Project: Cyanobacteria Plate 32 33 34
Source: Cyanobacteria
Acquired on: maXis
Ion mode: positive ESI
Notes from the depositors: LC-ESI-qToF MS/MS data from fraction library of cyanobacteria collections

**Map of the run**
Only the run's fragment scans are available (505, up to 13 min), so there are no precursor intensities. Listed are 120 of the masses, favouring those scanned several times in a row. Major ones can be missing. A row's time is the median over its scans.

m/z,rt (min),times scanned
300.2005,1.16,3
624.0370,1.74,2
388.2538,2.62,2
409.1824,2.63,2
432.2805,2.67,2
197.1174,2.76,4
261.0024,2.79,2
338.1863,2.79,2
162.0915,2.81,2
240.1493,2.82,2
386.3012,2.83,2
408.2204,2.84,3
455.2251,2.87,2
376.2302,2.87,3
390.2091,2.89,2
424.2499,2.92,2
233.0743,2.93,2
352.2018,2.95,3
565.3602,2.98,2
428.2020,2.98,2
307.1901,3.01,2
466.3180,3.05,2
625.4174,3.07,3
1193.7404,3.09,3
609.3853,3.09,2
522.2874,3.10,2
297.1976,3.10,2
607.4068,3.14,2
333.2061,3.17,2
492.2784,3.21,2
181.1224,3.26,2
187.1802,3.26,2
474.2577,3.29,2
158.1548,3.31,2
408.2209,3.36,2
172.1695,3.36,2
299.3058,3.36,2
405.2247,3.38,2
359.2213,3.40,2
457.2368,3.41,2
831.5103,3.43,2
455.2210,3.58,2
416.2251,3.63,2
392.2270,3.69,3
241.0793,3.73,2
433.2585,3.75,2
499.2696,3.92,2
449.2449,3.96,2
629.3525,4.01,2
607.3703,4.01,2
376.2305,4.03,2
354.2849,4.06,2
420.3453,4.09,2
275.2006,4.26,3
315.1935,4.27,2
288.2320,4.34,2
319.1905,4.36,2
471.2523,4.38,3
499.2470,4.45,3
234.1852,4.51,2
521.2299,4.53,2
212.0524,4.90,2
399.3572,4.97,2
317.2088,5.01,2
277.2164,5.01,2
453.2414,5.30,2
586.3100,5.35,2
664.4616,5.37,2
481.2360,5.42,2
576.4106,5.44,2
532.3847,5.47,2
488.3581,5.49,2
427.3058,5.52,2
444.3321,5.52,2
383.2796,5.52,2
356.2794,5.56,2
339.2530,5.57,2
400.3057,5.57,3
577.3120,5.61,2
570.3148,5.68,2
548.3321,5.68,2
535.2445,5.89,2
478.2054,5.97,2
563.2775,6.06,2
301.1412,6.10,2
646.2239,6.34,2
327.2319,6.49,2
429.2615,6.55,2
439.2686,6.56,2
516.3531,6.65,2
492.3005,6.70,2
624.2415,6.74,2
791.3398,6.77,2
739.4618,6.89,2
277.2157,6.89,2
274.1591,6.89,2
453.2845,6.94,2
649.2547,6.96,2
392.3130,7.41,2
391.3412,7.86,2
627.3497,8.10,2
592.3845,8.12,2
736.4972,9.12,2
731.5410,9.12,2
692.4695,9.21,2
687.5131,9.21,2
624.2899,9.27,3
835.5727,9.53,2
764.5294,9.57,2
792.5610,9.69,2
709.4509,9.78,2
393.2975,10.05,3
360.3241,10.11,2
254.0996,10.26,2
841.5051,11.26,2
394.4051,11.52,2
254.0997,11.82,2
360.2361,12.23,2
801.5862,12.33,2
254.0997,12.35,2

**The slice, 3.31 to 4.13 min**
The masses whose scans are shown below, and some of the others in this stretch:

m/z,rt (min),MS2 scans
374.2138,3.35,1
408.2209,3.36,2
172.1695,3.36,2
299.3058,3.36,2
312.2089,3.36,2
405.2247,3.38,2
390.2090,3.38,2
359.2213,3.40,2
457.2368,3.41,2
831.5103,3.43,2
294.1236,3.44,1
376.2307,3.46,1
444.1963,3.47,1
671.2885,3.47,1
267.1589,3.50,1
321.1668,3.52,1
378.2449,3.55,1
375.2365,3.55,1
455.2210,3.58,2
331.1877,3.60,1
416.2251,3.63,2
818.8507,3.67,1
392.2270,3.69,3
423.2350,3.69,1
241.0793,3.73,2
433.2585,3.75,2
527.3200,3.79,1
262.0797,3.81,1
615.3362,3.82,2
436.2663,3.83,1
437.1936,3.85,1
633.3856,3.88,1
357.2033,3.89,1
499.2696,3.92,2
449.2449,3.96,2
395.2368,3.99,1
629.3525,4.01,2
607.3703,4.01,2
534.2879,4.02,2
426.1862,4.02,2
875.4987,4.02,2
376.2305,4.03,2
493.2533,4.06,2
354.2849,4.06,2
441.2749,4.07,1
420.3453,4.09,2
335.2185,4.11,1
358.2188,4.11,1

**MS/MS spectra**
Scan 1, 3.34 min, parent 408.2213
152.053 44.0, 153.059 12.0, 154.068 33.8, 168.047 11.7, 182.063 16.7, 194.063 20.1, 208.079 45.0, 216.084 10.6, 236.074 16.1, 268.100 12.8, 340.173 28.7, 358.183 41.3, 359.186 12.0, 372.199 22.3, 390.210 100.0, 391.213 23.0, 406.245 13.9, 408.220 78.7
The ion is C22H34NO4S+.
Fragment ions: m/z 152.053 C8H10NS+; m/z 154.068 C8H12NS+; m/z 168.047 C8H10NOS+; m/z 182.063 C9H12NOS+; m/z 194.063 C10H12NOS+; m/z 208.079 C11H14NOS+; m/z 216.084 C13H14NS+ loss of C9H20O4; m/z 236.074 C12H14NO2S+ loss of C10H20O2; m/z 268.100 C13H18NO3S+ loss of C9H16O; m/z 340.173 C21H26NOS+; m/z 358.183 C21H28NO2S+; m/z 372.199 C22H30NO2S+ loss of 2 H2O; m/z 390.210 C22H32NO3S+ loss of H2O; m/z 408.220 C22H34NO4S+ precursor

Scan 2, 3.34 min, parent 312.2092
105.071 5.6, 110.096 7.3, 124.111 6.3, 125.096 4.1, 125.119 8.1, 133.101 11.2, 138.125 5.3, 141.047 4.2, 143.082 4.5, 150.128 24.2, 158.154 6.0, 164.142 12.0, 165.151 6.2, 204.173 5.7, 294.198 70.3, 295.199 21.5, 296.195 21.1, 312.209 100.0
Ion formula probably C18H31ClNO+.
Fragment ions: m/z 110.096 C7H12N+; m/z 124.111 C8H14N+ loss of C10H17ClO; m/z 125.096 C8H13O+ loss of C10H18ClN; m/z 133.101 C10H13+ loss of C8H18ClNO; m/z 141.047 C8H10Cl+ loss of C10H21NO; m/z 150.128 C10H16N+ loss of C8H15ClO; m/z 158.154 C9H20NO+ loss of C9H11Cl; m/z 294.198 C18H29ClN+ loss of H2O; m/z 312.209 C18H31ClNO+ precursor

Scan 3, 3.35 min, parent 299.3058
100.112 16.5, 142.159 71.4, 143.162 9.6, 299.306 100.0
Small ions: 142.159 C9H20N+, 100.112 C6H14N+. Formula candidates: C18H39N2O+, score 0.20. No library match.

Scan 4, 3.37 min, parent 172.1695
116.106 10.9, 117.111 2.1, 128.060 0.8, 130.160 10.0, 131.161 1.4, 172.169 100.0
Likely formula C10H21NO ([M+H]+, ion C10H22NO+).
Fragment ions: m/z 116.106 C6H14NO+ loss of C4H8; m/z 130.160 C8H20N+ loss of C2H2O; m/z 172.169 C10H22NO+ precursor

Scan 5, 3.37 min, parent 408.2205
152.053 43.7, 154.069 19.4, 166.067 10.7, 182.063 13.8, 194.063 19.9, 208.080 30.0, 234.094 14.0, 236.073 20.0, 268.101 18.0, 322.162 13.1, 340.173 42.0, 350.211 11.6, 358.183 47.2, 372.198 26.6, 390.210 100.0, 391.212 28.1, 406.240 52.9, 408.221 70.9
The ion is C22H34NO4S+.
Fragment ions: m/z 152.053 C8H10NS+; m/z 154.069 C8H12NS+; m/z 182.063 C9H12NOS+; m/z 194.063 C10H12NOS+; m/z 208.080 C11H14NOS+; m/z 234.094 C13H16NOS+ loss of C9H18O3; m/z 236.073 C12H14NO2S+ loss of C10H20O2; m/z 268.101 C13H18NO3S+ loss of C9H16O; m/z 322.162 C21H24NS+; m/z 340.173 C21H26NOS+; m/z 358.183 C21H28NO2S+; m/z 372.198 C22H30NO2S+ loss of 2 H2O; m/z 390.210 C22H32NO3S+ loss of H2O; m/z 408.221 C22H34NO4S+ precursor

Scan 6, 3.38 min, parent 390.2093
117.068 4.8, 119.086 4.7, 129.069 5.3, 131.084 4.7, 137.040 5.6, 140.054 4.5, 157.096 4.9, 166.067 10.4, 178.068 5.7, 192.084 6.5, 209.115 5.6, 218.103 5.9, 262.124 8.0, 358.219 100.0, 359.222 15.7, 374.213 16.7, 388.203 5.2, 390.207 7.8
Ion formula probably C22H32NO3S+. A better scan would help confirm this.

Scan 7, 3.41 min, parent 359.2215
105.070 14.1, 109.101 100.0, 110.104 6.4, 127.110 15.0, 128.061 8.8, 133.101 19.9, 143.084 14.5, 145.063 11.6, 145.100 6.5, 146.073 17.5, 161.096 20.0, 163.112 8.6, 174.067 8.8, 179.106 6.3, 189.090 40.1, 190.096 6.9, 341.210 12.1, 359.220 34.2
Likely formula C22H30O4 ([M+H]+, ion C22H31O4+).
Candidates for C22H30O4 [M+H]+, with the chance of each: CC(C=CC=C(C)C(=O)CC12OC1(C)CC(O)CC2(C)C)=CC=CC=O (in silico): 11%; something else: 89%
Fragment ions: m/z 105.070 C8H9+; m/z 109.101 C8H13+; m/z 133.101 C10H13+; m/z 146.073 C10H10O+•; m/z 161.096 C11H13O+ loss of C11H18O3; m/z 163.112 C11H15O+ loss of C11H16O3; m/z 179.106 C11H15O2+ loss of C11H16O2; m/z 189.090 C12H13O2+ loss of C10H18O2; m/z 341.210 C22H29O3+ loss of H2O; m/z 359.220 C22H31O4+ precursor

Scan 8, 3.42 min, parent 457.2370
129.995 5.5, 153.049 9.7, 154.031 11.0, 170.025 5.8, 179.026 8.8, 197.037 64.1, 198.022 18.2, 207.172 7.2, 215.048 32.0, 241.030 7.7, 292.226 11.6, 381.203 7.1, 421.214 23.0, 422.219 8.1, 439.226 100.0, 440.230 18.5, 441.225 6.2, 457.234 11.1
Neutral losses: H2O to 439.226, 2 H2O to 421.214. No confident formula. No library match.

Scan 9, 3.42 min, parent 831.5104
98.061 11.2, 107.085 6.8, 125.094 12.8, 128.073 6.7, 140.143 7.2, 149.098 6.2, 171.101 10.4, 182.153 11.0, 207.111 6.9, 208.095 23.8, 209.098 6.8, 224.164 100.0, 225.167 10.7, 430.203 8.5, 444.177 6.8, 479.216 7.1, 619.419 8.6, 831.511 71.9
Small ions: 140.143 C9H18N+, 107.085 C8H11+, 98.061 C5H8NO+. No confident formula. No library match.

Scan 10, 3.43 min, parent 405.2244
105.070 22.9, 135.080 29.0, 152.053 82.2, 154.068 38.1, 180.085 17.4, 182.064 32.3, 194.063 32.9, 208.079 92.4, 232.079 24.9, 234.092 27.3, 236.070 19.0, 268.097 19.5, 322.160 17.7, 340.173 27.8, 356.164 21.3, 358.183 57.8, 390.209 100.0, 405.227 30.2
Small ions: 105.070 C8H9+. No confident formula. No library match.

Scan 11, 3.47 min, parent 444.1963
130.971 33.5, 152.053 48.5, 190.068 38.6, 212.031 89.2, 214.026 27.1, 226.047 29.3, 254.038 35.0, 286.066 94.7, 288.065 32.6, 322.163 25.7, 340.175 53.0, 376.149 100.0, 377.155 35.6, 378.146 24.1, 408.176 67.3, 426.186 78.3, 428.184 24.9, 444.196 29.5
Neutral losses: H2O to 426.186, 2 H2O to 408.176. No confident formula. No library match.

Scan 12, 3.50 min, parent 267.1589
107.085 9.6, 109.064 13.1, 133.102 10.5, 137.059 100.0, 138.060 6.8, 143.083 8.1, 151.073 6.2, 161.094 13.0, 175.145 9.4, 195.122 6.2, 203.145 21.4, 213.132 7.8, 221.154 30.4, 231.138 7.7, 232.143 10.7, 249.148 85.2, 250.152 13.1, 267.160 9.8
The ion is C15H23O4+.
Fragment ions: m/z 107.085 C8H11+ loss of C7H12O4; m/z 109.064 C7H9O+ loss of C8H14O3; m/z 133.102 C10H13+ loss of C5H10O4; m/z 137.059 C8H9O2+ loss of C7H14O2; m/z 221.154 C14H21O2+ loss of CH2O2; m/z 231.138 C15H19O2+ loss of 2 H2O; m/z 249.148 C15H21O3+ loss of H2O; m/z 267.160 C15H23O4+ precursor

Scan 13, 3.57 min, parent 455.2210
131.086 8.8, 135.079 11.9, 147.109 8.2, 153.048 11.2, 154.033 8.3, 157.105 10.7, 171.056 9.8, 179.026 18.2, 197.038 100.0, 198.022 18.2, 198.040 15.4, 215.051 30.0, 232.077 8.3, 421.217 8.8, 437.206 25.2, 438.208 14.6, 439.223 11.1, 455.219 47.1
Small ions: 131.086 C10H11+. Formula candidates: C22H35N2O6S+, score 0.10. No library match.

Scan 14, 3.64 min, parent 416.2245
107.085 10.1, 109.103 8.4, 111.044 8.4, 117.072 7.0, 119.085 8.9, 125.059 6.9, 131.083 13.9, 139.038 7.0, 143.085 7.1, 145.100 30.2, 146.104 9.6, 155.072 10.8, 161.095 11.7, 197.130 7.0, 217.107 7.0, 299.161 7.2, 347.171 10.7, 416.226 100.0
Ion formula probably C24H34NO3S+. A better scan would help confirm this.
Fragment ions: m/z 107.085 C8H11+; m/z 111.044 C6H7O2+; m/z 119.085 C9H11+; m/z 125.059 C7H9O2+; m/z 139.038 C7H7O3+; m/z 143.085 C11H11+; m/z 145.100 C11H13+; m/z 155.072 C11H9N+•; m/z 161.095 C11H13O+; m/z 347.171 C23H25NS+•; m/z 416.226 C24H34NO3S+ precursor

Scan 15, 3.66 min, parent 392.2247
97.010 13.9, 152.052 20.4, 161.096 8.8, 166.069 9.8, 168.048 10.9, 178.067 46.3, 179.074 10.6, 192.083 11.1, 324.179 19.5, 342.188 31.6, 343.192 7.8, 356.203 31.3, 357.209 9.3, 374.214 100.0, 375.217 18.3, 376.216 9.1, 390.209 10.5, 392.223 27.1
The ion is C22H34NO3S+.
Fragment ions: m/z 97.010 C5H5S+; m/z 152.052 C8H10NS+; m/z 161.096 C11H13O+; m/z 166.069 C9H12NS+; m/z 168.048 C8H10NOS+; m/z 178.067 C10H12NS+; m/z 179.074 C7H15O3S+; m/z 324.179 C21H26NS+; m/z 342.188 C21H28NOS+; m/z 356.203 C22H30NOS+ loss of 2 H2O; m/z 374.214 C22H32NO2S+ loss of H2O; m/z 392.223 C22H34NO3S+ precursor

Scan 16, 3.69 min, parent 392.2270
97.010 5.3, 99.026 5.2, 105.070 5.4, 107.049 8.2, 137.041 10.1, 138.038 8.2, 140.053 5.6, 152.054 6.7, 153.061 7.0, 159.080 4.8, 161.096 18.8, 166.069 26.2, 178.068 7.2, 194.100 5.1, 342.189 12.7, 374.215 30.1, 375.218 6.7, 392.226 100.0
Ion formula probably C22H34NO3S+.
Fragment ions: m/z 97.010 C5H5S+; m/z 99.026 C5H7S+; m/z 105.070 C8H9+; m/z 107.049 C7H7O+; m/z 137.041 C8H9S+; m/z 138.038 C7H8NS+; m/z 140.053 C7H10NS+; m/z 152.054 C8H10NS+; m/z 153.061 C8H11NS+•; m/z 159.080 C11H11O+; m/z 161.096 C11H13O+; m/z 166.069 C9H12NS+; m/z 178.068 C10H12NS+; m/z 194.100 C11H16NS+ loss of C11H18O3; m/z 342.189 C21H28NOS+; m/z 374.215 C22H32NO2S+ loss of H2O; m/z 392.226 C22H34NO3S+ precursor

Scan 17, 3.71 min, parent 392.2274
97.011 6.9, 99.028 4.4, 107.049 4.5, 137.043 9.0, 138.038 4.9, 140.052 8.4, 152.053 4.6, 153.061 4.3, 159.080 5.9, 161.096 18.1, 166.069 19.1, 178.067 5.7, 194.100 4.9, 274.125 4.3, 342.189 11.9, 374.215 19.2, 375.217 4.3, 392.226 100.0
Ion formula probably C22H34NO3S+.
Fragment ions: m/z 97.011 C5H5S+; m/z 107.049 C7H7O+; m/z 137.043 C8H9S+; m/z 140.052 C7H10NS+; m/z 152.053 C8H10NS+; m/z 153.061 C8H11NS+•; m/z 159.080 C11H11O+; m/z 161.096 C11H13O+; m/z 166.069 C9H12NS+; m/z 178.067 C10H12NS+; m/z 194.100 C11H16NS+ loss of C11H18O3; m/z 274.125 C16H20NOS+ loss of C6H14O2; m/z 342.189 C21H28NOS+; m/z 374.215 C22H32NO2S+ loss of H2O; m/z 392.226 C22H34NO3S+ precursor

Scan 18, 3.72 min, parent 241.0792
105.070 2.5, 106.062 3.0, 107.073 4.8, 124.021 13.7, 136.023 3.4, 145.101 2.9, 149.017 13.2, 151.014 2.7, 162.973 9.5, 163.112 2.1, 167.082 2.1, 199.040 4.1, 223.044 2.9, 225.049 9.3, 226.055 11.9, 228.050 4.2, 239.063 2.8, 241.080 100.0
Likely formula C14H12N2S ([M+H]+, ion C14H13N2S+).
Candidates for C14H12N2S [M+H]+, with the chance of each: N-(4-methylphenyl)-1,3-benzothiazol-2-amine, Cc1ccc(Nc2nc3ccccc3s2)cc1: 35%; something else: 65%
Fragment ions: m/z 105.070 C8H9+ loss of C6H4N2S; m/z 107.073 C7H9N+•; m/z 124.021 C6H6NS+ loss of C8H7N; m/z 149.017 C7H5N2S+ loss of C7H8; m/z 223.044 C14H9NS+•; m/z 225.049 C13H9N2S+ loss of CH4; m/z 226.055 C13H10N2S+•; m/z 241.080 C14H13N2S+ precursor

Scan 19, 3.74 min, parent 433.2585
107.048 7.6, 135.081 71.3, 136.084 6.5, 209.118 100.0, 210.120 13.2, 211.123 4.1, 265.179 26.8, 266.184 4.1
[M+H]+ of C25H36O6; best candidate, uncertain: CCCCOCC(O)COc1ccc(C(C)(C)c2ccc(OCC(O)CO)cc2)cc1. Likely class: Benzene and substituted derivatives.
Candidates for C25H36O6 [M+H]+, with the chance of each: CCCCOCC(O)COc1ccc(C(C)(C)c2ccc(OCC(O)CO)cc2)cc1: 52%; CC(C)COCC(O)COc1ccc(C(C)(C)c2ccc(OCC(O)CO)cc2)cc1 (in silico): 3%; something else: 45%
Fragment ions: m/z 107.048 C7H7O+; m/z 135.081 C9H11O+; m/z 209.118 C12H17O3+; m/z 265.179 C16H25O3+ loss of C9H12O3

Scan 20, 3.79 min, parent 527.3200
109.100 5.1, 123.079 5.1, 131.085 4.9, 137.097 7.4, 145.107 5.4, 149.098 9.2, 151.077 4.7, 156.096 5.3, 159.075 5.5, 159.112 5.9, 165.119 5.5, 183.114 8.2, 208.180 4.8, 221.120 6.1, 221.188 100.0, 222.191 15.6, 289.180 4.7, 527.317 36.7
Small ions: 137.097 C9H13O+, 109.100 C8H13+. No confident formula. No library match.

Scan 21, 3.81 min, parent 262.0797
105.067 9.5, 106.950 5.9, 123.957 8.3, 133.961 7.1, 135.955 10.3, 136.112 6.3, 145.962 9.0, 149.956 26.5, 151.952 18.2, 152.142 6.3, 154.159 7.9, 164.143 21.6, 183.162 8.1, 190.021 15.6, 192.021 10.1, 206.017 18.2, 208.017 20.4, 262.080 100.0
Neutral losses: C4H8 to 206.017. No confident formula. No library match.

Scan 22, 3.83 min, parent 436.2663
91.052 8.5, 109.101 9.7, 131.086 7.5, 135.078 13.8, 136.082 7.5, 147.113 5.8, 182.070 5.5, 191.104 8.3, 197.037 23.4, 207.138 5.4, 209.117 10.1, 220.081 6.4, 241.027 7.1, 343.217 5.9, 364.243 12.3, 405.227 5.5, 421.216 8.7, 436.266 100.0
Small ions: 131.086 C10H11+, 109.101 C8H13+. No confident formula. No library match.

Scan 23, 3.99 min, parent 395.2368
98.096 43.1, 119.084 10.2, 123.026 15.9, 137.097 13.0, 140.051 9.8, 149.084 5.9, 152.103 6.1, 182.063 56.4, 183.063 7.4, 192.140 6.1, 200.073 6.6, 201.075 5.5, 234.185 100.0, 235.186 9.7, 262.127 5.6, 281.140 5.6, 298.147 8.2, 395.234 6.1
Ion formula probably C21H35N2O3S+.
Fragment ions: m/z 98.096 C6H12N+; m/z 123.026 C7H7S+; m/z 182.063 C9H12NOS+; m/z 192.140 C9H22NOS+; m/z 200.073 C9H14NO2S+ loss of C12H21NO; m/z 234.185 C15H24NO+ loss of C6H11NO2S; m/z 262.127 C15H20NOS+ loss of C6H15NO2; m/z 298.147 C15H24NO3S+ loss of C6H11N; m/z 395.234 C21H35N2O3S+ precursor

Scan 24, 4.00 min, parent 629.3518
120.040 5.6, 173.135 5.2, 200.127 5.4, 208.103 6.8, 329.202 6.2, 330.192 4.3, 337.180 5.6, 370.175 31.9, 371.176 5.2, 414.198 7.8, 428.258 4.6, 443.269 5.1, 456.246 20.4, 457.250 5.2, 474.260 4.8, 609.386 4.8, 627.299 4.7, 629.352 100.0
Likely formula C31H50N4O8 ([M+Na]+, ion C31H50N4NaO8+). This ion alone may not settle the call.
Fragment ions: m/z 200.127 C10H18NO3+; m/z 330.192 C16H28NO6+; m/z 337.180 C22H25O3+; m/z 414.198 C20H29N3NaO5+; m/z 428.258 C29H34NO2+; m/z 443.269 C29H35N2O2+; m/z 456.246 C23H35N3NaO5+ loss of C8H15NO3; m/z 629.352 C31H50N4NaO8+ precursor

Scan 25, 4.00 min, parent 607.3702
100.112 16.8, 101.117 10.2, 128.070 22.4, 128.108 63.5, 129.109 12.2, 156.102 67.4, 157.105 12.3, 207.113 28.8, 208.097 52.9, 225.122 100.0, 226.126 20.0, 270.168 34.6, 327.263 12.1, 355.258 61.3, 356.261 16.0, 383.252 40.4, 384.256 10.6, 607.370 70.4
Comes out with scan 24, and together they fit one molecule, C31H50N4O8, as [M+Na]+ there and [M+H]+ here. The ion is then C31H51N4O8+.
Fragment ions: m/z 100.112 C6H14N+; m/z 128.070 C6H10NO2+; m/z 156.102 C8H14NO2+; m/z 207.113 C11H15N2O2+; m/z 208.097 C11H14NO3+; m/z 225.122 C11H17N2O3+; m/z 270.168 C9H24N3O6+; m/z 327.263 C18H35N2O3+; m/z 355.258 C19H35N2O4+; m/z 607.370 C31H51N4O8+ precursor

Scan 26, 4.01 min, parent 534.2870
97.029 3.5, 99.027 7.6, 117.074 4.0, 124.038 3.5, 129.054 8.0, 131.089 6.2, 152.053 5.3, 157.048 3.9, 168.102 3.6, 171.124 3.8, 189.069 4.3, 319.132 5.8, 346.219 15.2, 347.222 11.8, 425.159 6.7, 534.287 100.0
Small ions: 97.029 C5H5O2+. Formula candidates: C27H45NNaO6S+, score 0.12. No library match.

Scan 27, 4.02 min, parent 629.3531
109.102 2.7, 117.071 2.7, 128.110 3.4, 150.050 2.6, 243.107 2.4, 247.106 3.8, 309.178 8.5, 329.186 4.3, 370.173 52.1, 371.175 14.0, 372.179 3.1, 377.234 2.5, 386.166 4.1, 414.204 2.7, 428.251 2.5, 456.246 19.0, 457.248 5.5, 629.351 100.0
Ion formula probably C31H50N4NaO8+.
Fragment ions: m/z 109.102 C8H13+; m/z 150.050 C3H8N3O4+; m/z 370.173 C18H25N3NaO4+; m/z 414.204 C22H28N3O5+; m/z 428.251 C22H35N3NaO4+; m/z 629.351 C31H50N4NaO8+ precursor

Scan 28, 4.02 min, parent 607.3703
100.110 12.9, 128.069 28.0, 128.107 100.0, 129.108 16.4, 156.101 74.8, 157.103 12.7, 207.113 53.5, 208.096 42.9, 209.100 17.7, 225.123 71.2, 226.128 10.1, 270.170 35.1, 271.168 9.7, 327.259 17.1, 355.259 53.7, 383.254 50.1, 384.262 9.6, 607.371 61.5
Comes out with scan 24, and together they fit one molecule, C31H50N4O8, as [M+Na]+ there and [M+H]+ here. That would make the ion C31H51N4O8+.
Fragment ions: m/z 128.107 C7H14NO+; m/z 156.101 C8H14NO2+; m/z 207.113 C11H15N2O2+; m/z 208.096 C11H14NO3+; m/z 225.123 C11H17N2O3+; m/z 270.170 C14H24NO4+; m/z 355.259 C19H35N2O4+; m/z 383.254 C20H35N2O5+; m/z 607.371 C31H51N4O8+ precursor

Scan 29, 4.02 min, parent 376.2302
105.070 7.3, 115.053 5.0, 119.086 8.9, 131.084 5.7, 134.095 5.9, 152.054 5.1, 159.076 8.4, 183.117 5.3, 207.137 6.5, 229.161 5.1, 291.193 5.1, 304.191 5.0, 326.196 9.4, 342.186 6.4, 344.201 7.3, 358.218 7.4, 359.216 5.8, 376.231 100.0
The ion is C22H34NO2S+. A better scan would help confirm this.

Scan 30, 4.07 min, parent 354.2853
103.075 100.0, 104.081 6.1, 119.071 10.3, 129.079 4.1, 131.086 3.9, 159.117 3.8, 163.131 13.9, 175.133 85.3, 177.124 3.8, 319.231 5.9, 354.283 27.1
[M+NH4]+ of C17H36O6; best candidate, uncertain: CCCCOCCOCCOCOCCOCCOCCCC.
Candidates for C17H36O6 [M+NH4]+, with the chance of each: CCCCOCCOCCOCOCCOCCOCCCC: 52%; CC(C)COCCOCCOCOCCOCCOCC(C)C: 8%; something else: 40%
Fragment ions: m/z 103.075 C5H11O2+; m/z 119.071 C5H11O3+; m/z 175.133 C9H19O3+; m/z 354.283 C17H40NO6+ precursor

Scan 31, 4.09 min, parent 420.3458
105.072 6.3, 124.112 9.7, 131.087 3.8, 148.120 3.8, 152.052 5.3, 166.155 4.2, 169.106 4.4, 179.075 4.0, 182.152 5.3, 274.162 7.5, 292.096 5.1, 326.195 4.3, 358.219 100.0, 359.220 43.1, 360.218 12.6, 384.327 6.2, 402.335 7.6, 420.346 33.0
The ion is C26H46NO3+. A better scan would help confirm this. Some main peaks are unassigned, so the spectrum may be mixed.

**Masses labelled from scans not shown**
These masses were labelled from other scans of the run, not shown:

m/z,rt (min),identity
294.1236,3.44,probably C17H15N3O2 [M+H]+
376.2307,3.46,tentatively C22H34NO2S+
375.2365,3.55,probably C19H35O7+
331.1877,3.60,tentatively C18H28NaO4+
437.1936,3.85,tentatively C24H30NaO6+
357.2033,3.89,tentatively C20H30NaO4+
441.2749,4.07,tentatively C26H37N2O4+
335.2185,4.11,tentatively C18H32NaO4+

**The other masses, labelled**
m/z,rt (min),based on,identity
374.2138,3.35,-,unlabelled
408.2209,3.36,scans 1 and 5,C22H34NO4S+
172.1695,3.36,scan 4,probably C10H21NO [M+H]+
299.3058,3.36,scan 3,unlabelled
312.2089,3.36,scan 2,tentatively C18H31ClNO+
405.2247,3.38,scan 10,unlabelled
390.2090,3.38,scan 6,tentatively C22H32NO3S+
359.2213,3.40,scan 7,probably C22H30O4 [M+H]+
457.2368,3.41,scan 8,unlabelled
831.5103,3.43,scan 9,unlabelled
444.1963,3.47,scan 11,unlabelled
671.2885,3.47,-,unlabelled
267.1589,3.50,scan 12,C15H23O4+
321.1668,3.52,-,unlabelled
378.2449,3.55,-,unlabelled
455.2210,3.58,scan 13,unlabelled
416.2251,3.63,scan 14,tentatively C24H34NO3S+
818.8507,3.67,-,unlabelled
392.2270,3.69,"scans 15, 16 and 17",C22H34NO3S+
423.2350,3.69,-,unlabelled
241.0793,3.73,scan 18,probably C14H12N2S [M+H]+
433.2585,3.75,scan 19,"tentatively CCCCOCC(O)COc1ccc(C(C)(C)c2ccc(OCC(O)CO)cc2)cc1, C25H36O6 [M+H]+"
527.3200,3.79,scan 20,unlabelled
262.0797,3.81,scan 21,unlabelled
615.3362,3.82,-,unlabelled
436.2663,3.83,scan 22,unlabelled
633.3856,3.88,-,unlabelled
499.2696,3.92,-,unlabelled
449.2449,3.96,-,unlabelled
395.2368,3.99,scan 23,tentatively C21H35N2O3S+
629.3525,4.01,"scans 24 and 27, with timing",probably [M+Na]+ of the molecule that gives 607.3703 (C31H50N4O8)
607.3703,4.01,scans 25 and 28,probably C31H50N4O8 [M+H]+
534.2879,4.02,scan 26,unlabelled
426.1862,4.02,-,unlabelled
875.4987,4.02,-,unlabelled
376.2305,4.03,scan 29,probably C22H34NO2S+
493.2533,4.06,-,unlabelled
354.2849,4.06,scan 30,"tentatively CCCCOCCOCCOCOCCOCCOCCCC, C17H36O6 [M+NH4]+, usually a lab contaminant"
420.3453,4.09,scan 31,probably C26H46NO3+ (the spectrum may be mixed)
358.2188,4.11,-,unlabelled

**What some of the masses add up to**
- At 4.01 min, 2 masses probably come from one molecule, C31H50N4O8: 607.3703 [M+H]+ and 629.3525 [M+Na]+.